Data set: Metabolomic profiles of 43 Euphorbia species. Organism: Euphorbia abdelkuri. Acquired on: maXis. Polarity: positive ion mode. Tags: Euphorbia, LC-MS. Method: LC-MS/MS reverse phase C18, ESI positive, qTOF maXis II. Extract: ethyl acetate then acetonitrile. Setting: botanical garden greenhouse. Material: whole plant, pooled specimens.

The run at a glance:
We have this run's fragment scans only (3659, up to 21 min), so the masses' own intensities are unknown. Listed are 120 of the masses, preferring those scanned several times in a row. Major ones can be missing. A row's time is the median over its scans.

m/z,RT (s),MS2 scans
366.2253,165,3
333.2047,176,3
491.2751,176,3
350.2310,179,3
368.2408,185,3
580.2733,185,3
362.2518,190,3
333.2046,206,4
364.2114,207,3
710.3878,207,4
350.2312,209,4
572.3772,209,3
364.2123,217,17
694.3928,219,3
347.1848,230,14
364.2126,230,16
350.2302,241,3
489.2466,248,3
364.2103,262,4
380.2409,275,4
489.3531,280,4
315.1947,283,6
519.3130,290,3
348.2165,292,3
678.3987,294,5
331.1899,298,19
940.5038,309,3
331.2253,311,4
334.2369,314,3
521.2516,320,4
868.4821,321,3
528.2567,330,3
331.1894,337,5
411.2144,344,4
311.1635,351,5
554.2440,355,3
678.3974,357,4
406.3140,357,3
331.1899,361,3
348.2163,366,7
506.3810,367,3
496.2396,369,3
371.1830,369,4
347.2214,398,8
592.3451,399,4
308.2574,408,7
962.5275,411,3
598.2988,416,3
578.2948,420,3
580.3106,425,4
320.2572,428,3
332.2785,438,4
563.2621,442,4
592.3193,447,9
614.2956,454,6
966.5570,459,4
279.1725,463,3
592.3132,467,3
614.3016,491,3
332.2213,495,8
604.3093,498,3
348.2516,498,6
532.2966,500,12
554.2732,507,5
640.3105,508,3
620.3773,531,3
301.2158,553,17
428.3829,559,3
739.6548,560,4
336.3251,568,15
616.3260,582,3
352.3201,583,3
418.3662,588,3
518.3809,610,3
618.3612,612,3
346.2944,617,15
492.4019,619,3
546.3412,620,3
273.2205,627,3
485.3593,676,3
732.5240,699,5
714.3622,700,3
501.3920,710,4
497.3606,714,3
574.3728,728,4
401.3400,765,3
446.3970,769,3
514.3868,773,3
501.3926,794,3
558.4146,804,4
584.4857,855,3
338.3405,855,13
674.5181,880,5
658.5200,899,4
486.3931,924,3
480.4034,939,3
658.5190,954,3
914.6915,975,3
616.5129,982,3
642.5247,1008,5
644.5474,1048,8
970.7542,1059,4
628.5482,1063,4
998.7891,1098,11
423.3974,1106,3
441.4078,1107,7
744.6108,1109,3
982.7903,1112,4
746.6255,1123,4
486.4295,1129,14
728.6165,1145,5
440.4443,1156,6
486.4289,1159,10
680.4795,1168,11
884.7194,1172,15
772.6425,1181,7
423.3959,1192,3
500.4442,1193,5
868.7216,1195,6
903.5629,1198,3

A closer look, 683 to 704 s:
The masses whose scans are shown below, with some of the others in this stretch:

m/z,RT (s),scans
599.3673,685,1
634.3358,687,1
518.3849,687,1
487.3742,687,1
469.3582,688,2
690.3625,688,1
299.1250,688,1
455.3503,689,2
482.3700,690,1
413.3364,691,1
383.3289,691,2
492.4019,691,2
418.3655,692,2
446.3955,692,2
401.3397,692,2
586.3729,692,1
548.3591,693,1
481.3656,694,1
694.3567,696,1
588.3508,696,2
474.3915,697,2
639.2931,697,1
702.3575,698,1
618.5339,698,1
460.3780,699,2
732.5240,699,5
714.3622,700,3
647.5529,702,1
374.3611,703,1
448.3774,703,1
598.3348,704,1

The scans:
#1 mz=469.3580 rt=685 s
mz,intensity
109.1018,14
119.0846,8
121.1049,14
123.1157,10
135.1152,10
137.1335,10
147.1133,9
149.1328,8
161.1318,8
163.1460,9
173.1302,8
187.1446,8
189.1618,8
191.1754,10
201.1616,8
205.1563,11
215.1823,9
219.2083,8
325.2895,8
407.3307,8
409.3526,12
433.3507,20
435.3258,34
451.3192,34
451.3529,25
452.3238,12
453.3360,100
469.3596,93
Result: Small ions: 161.1318 C12H17+, 135.1152 C10H15+, 123.1157 C9H15+, 119.0846 C9H11+.

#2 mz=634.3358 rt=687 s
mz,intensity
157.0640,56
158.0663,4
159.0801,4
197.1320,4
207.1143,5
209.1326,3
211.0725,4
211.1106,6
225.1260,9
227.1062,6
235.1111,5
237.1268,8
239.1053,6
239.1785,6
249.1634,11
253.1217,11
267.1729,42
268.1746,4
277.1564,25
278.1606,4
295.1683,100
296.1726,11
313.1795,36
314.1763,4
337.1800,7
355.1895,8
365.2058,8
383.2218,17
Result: Tentative formulas, best first: C32H53NNaO8S+, score 0.12.

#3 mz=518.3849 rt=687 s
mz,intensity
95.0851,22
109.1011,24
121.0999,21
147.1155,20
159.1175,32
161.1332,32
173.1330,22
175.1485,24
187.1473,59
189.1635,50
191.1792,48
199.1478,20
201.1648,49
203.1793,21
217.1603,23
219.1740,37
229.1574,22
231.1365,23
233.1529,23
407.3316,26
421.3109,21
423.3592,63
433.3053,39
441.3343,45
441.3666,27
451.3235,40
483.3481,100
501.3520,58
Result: Tentative composition C28H56NO5S+.
Peak assignments: 483.3481 = C28H51O4S+ (H2O + NH3 lost) | 421.3109 = C26H45O2S+ | 407.3316 = C26H47OS+ | 233.1529 = C15H21O2+ | 231.1365 = C15H19O2+ | 229.1574 = C16H21O+ | 217.1603 = C12H25OS+ | 201.1648 = C12H25S+ | 199.1478 = C15H19+ | 189.1635 = C14H21+ | 187.1473 = C14H19+ | 147.1155 = C11H15+ | 109.1011 = C8H13+ | 95.0851 = C7H11+

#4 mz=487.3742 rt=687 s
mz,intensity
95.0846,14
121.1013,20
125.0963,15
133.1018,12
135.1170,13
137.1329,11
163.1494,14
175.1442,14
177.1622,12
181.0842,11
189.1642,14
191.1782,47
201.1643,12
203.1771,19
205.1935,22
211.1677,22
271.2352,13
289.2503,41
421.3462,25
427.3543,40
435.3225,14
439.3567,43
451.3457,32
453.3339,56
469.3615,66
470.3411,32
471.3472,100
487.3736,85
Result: Precursor loses H2O to 469.3615, C2H4O2 to 427.3543. Small ions: 95.0846 C7H11+.

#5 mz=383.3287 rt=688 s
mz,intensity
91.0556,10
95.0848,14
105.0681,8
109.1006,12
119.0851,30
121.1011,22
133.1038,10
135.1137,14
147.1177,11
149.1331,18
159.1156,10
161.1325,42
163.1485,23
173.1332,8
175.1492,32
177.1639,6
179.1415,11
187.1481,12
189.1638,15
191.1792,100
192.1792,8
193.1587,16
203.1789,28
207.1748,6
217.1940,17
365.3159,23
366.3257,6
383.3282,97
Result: The ion is C27H43O+. May be an in-source fragment.

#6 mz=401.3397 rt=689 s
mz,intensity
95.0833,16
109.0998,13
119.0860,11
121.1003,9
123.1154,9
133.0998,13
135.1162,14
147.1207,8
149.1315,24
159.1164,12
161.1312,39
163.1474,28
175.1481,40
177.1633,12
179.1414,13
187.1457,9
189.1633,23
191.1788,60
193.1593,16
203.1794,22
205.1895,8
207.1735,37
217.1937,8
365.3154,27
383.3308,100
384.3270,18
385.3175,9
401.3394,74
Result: Likely formula C27H44O2 ([M+H]+, ion C27H45O2+).
Peak assignments: 401.3394 = precursor | 217.1937 = C16H25+ | 207.1735 = C14H23O+ | 189.1633 = C14H21+ | 179.1414 = C12H19O+ | 177.1633 = C13H21+ | 163.1474 = C12H19+ | 161.1312 = C12H17+ | 159.1164 = C12H15+ | 135.1162 = C10H15+ | 133.0998 = C10H13+ | 123.1154 = C9H15+ | 109.0998 = C8H13+
Chance of each structure for C27H44O2 [M+H]+: CC1(C)C(O)CCC2(C)C1CCC1(C)C2CCC2C1(C)CCC1(C)CCC3OC321 10% | CC12CCC(=O)C1C1CCC3C4(C)CCC(O)C(C)(C)C4CCC3(C)C1(C)CC2 9% | none of these 81%

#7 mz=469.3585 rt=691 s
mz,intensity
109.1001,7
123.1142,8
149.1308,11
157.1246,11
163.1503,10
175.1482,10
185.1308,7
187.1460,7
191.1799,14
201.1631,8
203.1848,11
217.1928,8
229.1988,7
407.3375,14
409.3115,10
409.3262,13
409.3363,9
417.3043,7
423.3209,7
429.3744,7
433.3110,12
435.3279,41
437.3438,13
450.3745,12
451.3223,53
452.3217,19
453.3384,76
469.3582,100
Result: Precursor loses C2H4O2 to 409.3363. Small ions: 109.1001 C8H13+.

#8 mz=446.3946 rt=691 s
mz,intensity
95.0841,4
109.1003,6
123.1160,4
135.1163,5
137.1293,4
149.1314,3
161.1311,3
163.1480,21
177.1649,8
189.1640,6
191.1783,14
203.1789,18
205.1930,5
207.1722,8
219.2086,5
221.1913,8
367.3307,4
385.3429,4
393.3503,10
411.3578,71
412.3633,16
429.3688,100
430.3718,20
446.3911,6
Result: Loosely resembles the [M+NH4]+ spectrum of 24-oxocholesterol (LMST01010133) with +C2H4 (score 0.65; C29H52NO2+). Precursor loses NH3 to 429.3688, H2O + NH3 to 411.3578. Small ions: 109.1003 C8H13+.

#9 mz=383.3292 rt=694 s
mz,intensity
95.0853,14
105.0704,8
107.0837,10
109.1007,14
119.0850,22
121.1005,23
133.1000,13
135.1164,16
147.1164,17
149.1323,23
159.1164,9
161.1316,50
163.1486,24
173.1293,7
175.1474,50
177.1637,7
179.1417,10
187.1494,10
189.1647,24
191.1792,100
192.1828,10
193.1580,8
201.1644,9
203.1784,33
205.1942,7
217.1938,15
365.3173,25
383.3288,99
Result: The ion is C27H43O+.
Peak assignments: 383.3288 = precursor | 365.3173 = C27H41+ (H2O lost) | 217.1938 = C16H25+ | 205.1942 = C15H25+ | 203.1784 = C15H23+ | 193.1580 = C13H21O+ | 179.1417 = C12H19O+ | 175.1474 = C13H19+ | 161.1316 = C12H17+ | 159.1164 = C12H15+ | 147.1164 = C11H15+ | 135.1164 = C10H15+ | 133.1000 = C10H13+ | 119.0850 = C9H11+ | 109.1007 = C8H13+ | 95.0853 = C7H11+

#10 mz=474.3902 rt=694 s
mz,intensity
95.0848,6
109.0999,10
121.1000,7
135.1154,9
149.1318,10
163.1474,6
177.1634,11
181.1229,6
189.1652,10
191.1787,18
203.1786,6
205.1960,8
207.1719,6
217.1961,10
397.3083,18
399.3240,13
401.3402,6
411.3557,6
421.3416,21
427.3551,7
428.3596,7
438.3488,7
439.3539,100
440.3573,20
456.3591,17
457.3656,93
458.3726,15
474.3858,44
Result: Likely formula C30H48O3 ([M+NH4]+, ion C30H52NO3+).
Peak assignments: 474.3858 = precursor | 458.3726 = C30H50O3+• | 457.3656 = C30H49O3+ (NH3 lost) | 439.3539 = C30H47O2+ (H2O + NH3 lost) | 427.3551 = C29H47O2+ (CH5NO lost) | 401.3402 = C27H45O2+ (C3H7NO lost) | 399.3240 = C27H43O2+ (C3H9NO lost) | 397.3083 = C27H41O2+ | 203.1786 = C15H23+ | 177.1634 = C13H21+ | 163.1474 = C12H19+ | 135.1154 = C10H15+ | 109.0999 = C8H13+ | 95.0848 = C7H11+

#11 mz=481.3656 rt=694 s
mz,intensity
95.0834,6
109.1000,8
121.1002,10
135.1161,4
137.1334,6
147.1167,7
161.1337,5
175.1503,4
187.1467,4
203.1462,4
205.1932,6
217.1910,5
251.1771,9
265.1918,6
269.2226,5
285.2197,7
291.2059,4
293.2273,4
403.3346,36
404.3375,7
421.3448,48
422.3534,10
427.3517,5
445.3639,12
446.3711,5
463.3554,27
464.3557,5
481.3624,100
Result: The ion is C32H49O3+.
Peak assignments: 481.3624 = precursor | 463.3554 = C32H47O2+ (H2O lost) | 422.3534 = C30H46O+• | 421.3448 = C30H45O+ (C2H4O2 lost) | 403.3346 = C30H43+ (C2H6O3 lost) | 285.2197 = C20H29O+ | 251.1771 = C19H23+ | 205.1932 = C15H25+ | 187.1467 = C14H19+ | 147.1167 = C11H15+ | 135.1161 = C10H15+ | 109.1000 = C8H13+

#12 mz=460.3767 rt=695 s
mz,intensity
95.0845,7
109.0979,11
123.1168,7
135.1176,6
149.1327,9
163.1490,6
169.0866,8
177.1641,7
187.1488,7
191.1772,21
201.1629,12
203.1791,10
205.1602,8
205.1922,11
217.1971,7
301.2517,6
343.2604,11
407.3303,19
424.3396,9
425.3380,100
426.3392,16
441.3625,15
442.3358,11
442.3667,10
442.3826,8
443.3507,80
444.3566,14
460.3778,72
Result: Tentative formulas, best first: C29H50NO3+, score 0.95. The first would be C29H49NO3 as [M+H]+. If C29H50NO3+: fragments: 443.3507 C29H47O3+, 442.3667 C29H48NO2+, 425.3380 C29H45O2+, 343.2604 C23H35O2+, 301.2517 C21H33O+, 201.1629 C15H21+, 123.1168 C9H15+, 95.0845 C7H11+. Precursor loses NH3 to 443.3507, H2O + NH3 to 425.3380.

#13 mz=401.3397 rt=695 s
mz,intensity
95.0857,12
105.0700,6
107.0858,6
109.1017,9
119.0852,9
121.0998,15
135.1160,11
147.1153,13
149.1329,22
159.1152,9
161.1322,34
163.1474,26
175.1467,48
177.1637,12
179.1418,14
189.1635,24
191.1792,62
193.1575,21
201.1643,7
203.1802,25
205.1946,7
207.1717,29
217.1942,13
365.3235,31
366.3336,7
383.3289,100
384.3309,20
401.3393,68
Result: Likely formula C27H44O2 ([M+H]+, ion C27H45O2+).
Peak assignments: 401.3393 = precursor | 383.3289 = C27H43O+ (H2O lost) | 217.1942 = C16H25+ | 205.1946 = C15H25+ | 193.1575 = C13H21O+ | 189.1635 = C14H21+ | 179.1418 = C12H19O+ | 175.1467 = C13H19+ | 163.1474 = C12H19+ | 161.1322 = C12H17+ | 159.1152 = C12H15+ | 147.1153 = C11H15+ | 135.1160 = C10H15+ | 119.0852 = C9H11+ | 107.0858 = C8H11+ | 105.0700 = C8H9+ | 95.0857 = C7H11+
Chance of each structure for C27H44O2 [M+H]+: CC1(C)C(O)CCC2(C)C1CCC1(C)C2CCC2C1(C)CCC1(C)CCC3OC321 10% | CC12CCC(=O)C1C1CCC3C4(C)CCC(O)C(C)(C)C4CCC3(C)C1(C)CC2 9% | none of these 81%

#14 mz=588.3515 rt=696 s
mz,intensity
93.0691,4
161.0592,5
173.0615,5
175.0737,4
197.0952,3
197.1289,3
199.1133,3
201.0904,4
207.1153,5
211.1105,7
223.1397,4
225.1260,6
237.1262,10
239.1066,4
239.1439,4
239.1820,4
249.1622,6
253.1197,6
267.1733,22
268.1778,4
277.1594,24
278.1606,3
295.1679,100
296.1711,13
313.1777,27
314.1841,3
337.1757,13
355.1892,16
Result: Likely formula C33H46O8 ([M+NH4]+, ion C33H50NO8+).
Peak assignments: 355.1892 = C22H27O4+ | 313.1777 = C20H25O3+ | 295.1679 = C20H23O2+ | 267.1733 = C19H23O+ | 253.1197 = C17H17O2+ | 249.1622 = C19H21+ | 237.1262 = C17H17O+ | 225.1260 = C16H17O+ | 211.1105 = C15H15O+ | 207.1153 = C16H15+ | 161.0592 = C10H9O2+ | 93.0691 = C7H9+

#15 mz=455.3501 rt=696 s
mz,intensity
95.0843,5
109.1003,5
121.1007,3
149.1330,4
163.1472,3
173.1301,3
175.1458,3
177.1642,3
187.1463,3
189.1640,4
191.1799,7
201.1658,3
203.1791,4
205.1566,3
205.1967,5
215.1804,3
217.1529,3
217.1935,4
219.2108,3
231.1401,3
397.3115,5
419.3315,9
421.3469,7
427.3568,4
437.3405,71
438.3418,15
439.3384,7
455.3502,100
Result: Likely formula C30H46O3 ([M+H]+, ion C30H47O3+). Likely class: Prenol lipids. A better scan would help confirm this.
Peak assignments: 455.3502 = precursor | 437.3405 = C30H45O2+ (H2O lost) | 217.1935 = C16H25+ | 187.1463 = C14H19+ | 163.1472 = C12H19+ | 109.1003 = C8H13+ | 95.0843 = C7H11+

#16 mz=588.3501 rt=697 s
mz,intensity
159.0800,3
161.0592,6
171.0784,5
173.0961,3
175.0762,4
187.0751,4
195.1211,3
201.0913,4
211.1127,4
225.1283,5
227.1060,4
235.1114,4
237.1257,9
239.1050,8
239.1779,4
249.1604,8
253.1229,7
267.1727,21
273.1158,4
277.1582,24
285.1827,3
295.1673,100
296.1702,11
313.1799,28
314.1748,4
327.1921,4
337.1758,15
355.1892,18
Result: Tentative composition C33H50NO8+.
Peak assignments: 355.1892 = C22H27O4+ | 313.1799 = C23H23N+• | 295.1673 = C20H23O2+ | 267.1727 = C19H23O+ | 239.1050 = C16H15O2+ | 237.1257 = C17H17O+ | 187.0751 = C12H11O2+ | 171.0784 = C12H11O+ | 161.0592 = C10H9O2+

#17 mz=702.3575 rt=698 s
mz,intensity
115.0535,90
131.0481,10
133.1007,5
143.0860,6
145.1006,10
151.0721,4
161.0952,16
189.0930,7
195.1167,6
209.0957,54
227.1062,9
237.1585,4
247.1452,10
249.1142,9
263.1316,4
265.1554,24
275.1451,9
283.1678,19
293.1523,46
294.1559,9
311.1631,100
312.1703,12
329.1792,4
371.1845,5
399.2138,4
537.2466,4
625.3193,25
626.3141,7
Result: Small ions: 145.1006 C11H13+, 115.0535 C9H7+.

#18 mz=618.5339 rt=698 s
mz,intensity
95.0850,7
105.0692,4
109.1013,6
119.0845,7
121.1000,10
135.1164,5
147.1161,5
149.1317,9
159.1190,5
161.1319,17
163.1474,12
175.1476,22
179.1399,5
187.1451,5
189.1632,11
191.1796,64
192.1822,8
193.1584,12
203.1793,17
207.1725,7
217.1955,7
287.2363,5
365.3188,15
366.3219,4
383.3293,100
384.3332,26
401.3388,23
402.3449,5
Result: Small ions: 163.1474 C12H19+, 161.1319 C12H17+, 147.1161 C11H15+, 119.0845 C9H11+, 95.0850 C7H11+.

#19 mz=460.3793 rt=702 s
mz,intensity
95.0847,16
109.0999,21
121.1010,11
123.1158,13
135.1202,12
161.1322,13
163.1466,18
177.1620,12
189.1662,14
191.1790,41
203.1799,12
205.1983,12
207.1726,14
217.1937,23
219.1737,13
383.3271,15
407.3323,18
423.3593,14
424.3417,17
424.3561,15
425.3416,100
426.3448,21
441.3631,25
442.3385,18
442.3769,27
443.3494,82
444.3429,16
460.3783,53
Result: Precursor loses H2O + NH3 to 425.3416. Small ions: 163.1466 C12H19+, 123.1158 C9H15+, 109.0999 C8H13+, 95.0847 C7H11+.

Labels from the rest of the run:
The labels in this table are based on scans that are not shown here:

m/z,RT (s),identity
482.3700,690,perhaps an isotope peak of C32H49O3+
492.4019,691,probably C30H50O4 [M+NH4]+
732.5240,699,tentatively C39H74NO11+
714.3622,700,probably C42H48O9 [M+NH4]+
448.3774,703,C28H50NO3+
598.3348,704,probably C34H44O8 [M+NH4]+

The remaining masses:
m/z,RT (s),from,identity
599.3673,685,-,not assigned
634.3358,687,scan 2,not assigned
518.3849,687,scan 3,tentatively C28H56NO5S+
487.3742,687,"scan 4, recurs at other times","not assigned (perhaps background, or a peak's tail)"
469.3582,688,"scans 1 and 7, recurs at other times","not assigned (perhaps background, or a peak's tail)"
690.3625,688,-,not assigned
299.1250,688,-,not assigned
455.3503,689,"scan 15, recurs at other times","probably C30H46O3 [M+H]+ (perhaps background, or a peak's tail)"
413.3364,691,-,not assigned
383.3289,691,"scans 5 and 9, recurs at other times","probably C27H43O+ (perhaps background, or a peak's tail)"
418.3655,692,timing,probably [M+NH4]+ of the molecule that gives 401.3397 (C27H44O2)
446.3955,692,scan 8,not assigned
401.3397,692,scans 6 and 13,probably C27H44O2 [M+H]+
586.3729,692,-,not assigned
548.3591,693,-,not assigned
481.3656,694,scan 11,C32H49O3+
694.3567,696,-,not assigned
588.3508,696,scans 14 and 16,probably C33H46O8 [M+NH4]+
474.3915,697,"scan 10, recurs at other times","probably C30H48O3 [M+NH4]+ (perhaps background, or a peak's tail)"
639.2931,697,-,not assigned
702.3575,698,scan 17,not assigned
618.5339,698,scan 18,not assigned
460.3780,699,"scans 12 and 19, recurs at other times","not assigned (perhaps background, or a peak's tail)"
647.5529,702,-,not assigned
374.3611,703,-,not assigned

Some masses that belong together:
- At 692 s, 2 masses probably come from one molecule, C27H44O2: 401.3397 [M+H]+ and 418.3655 [M+NH4]+.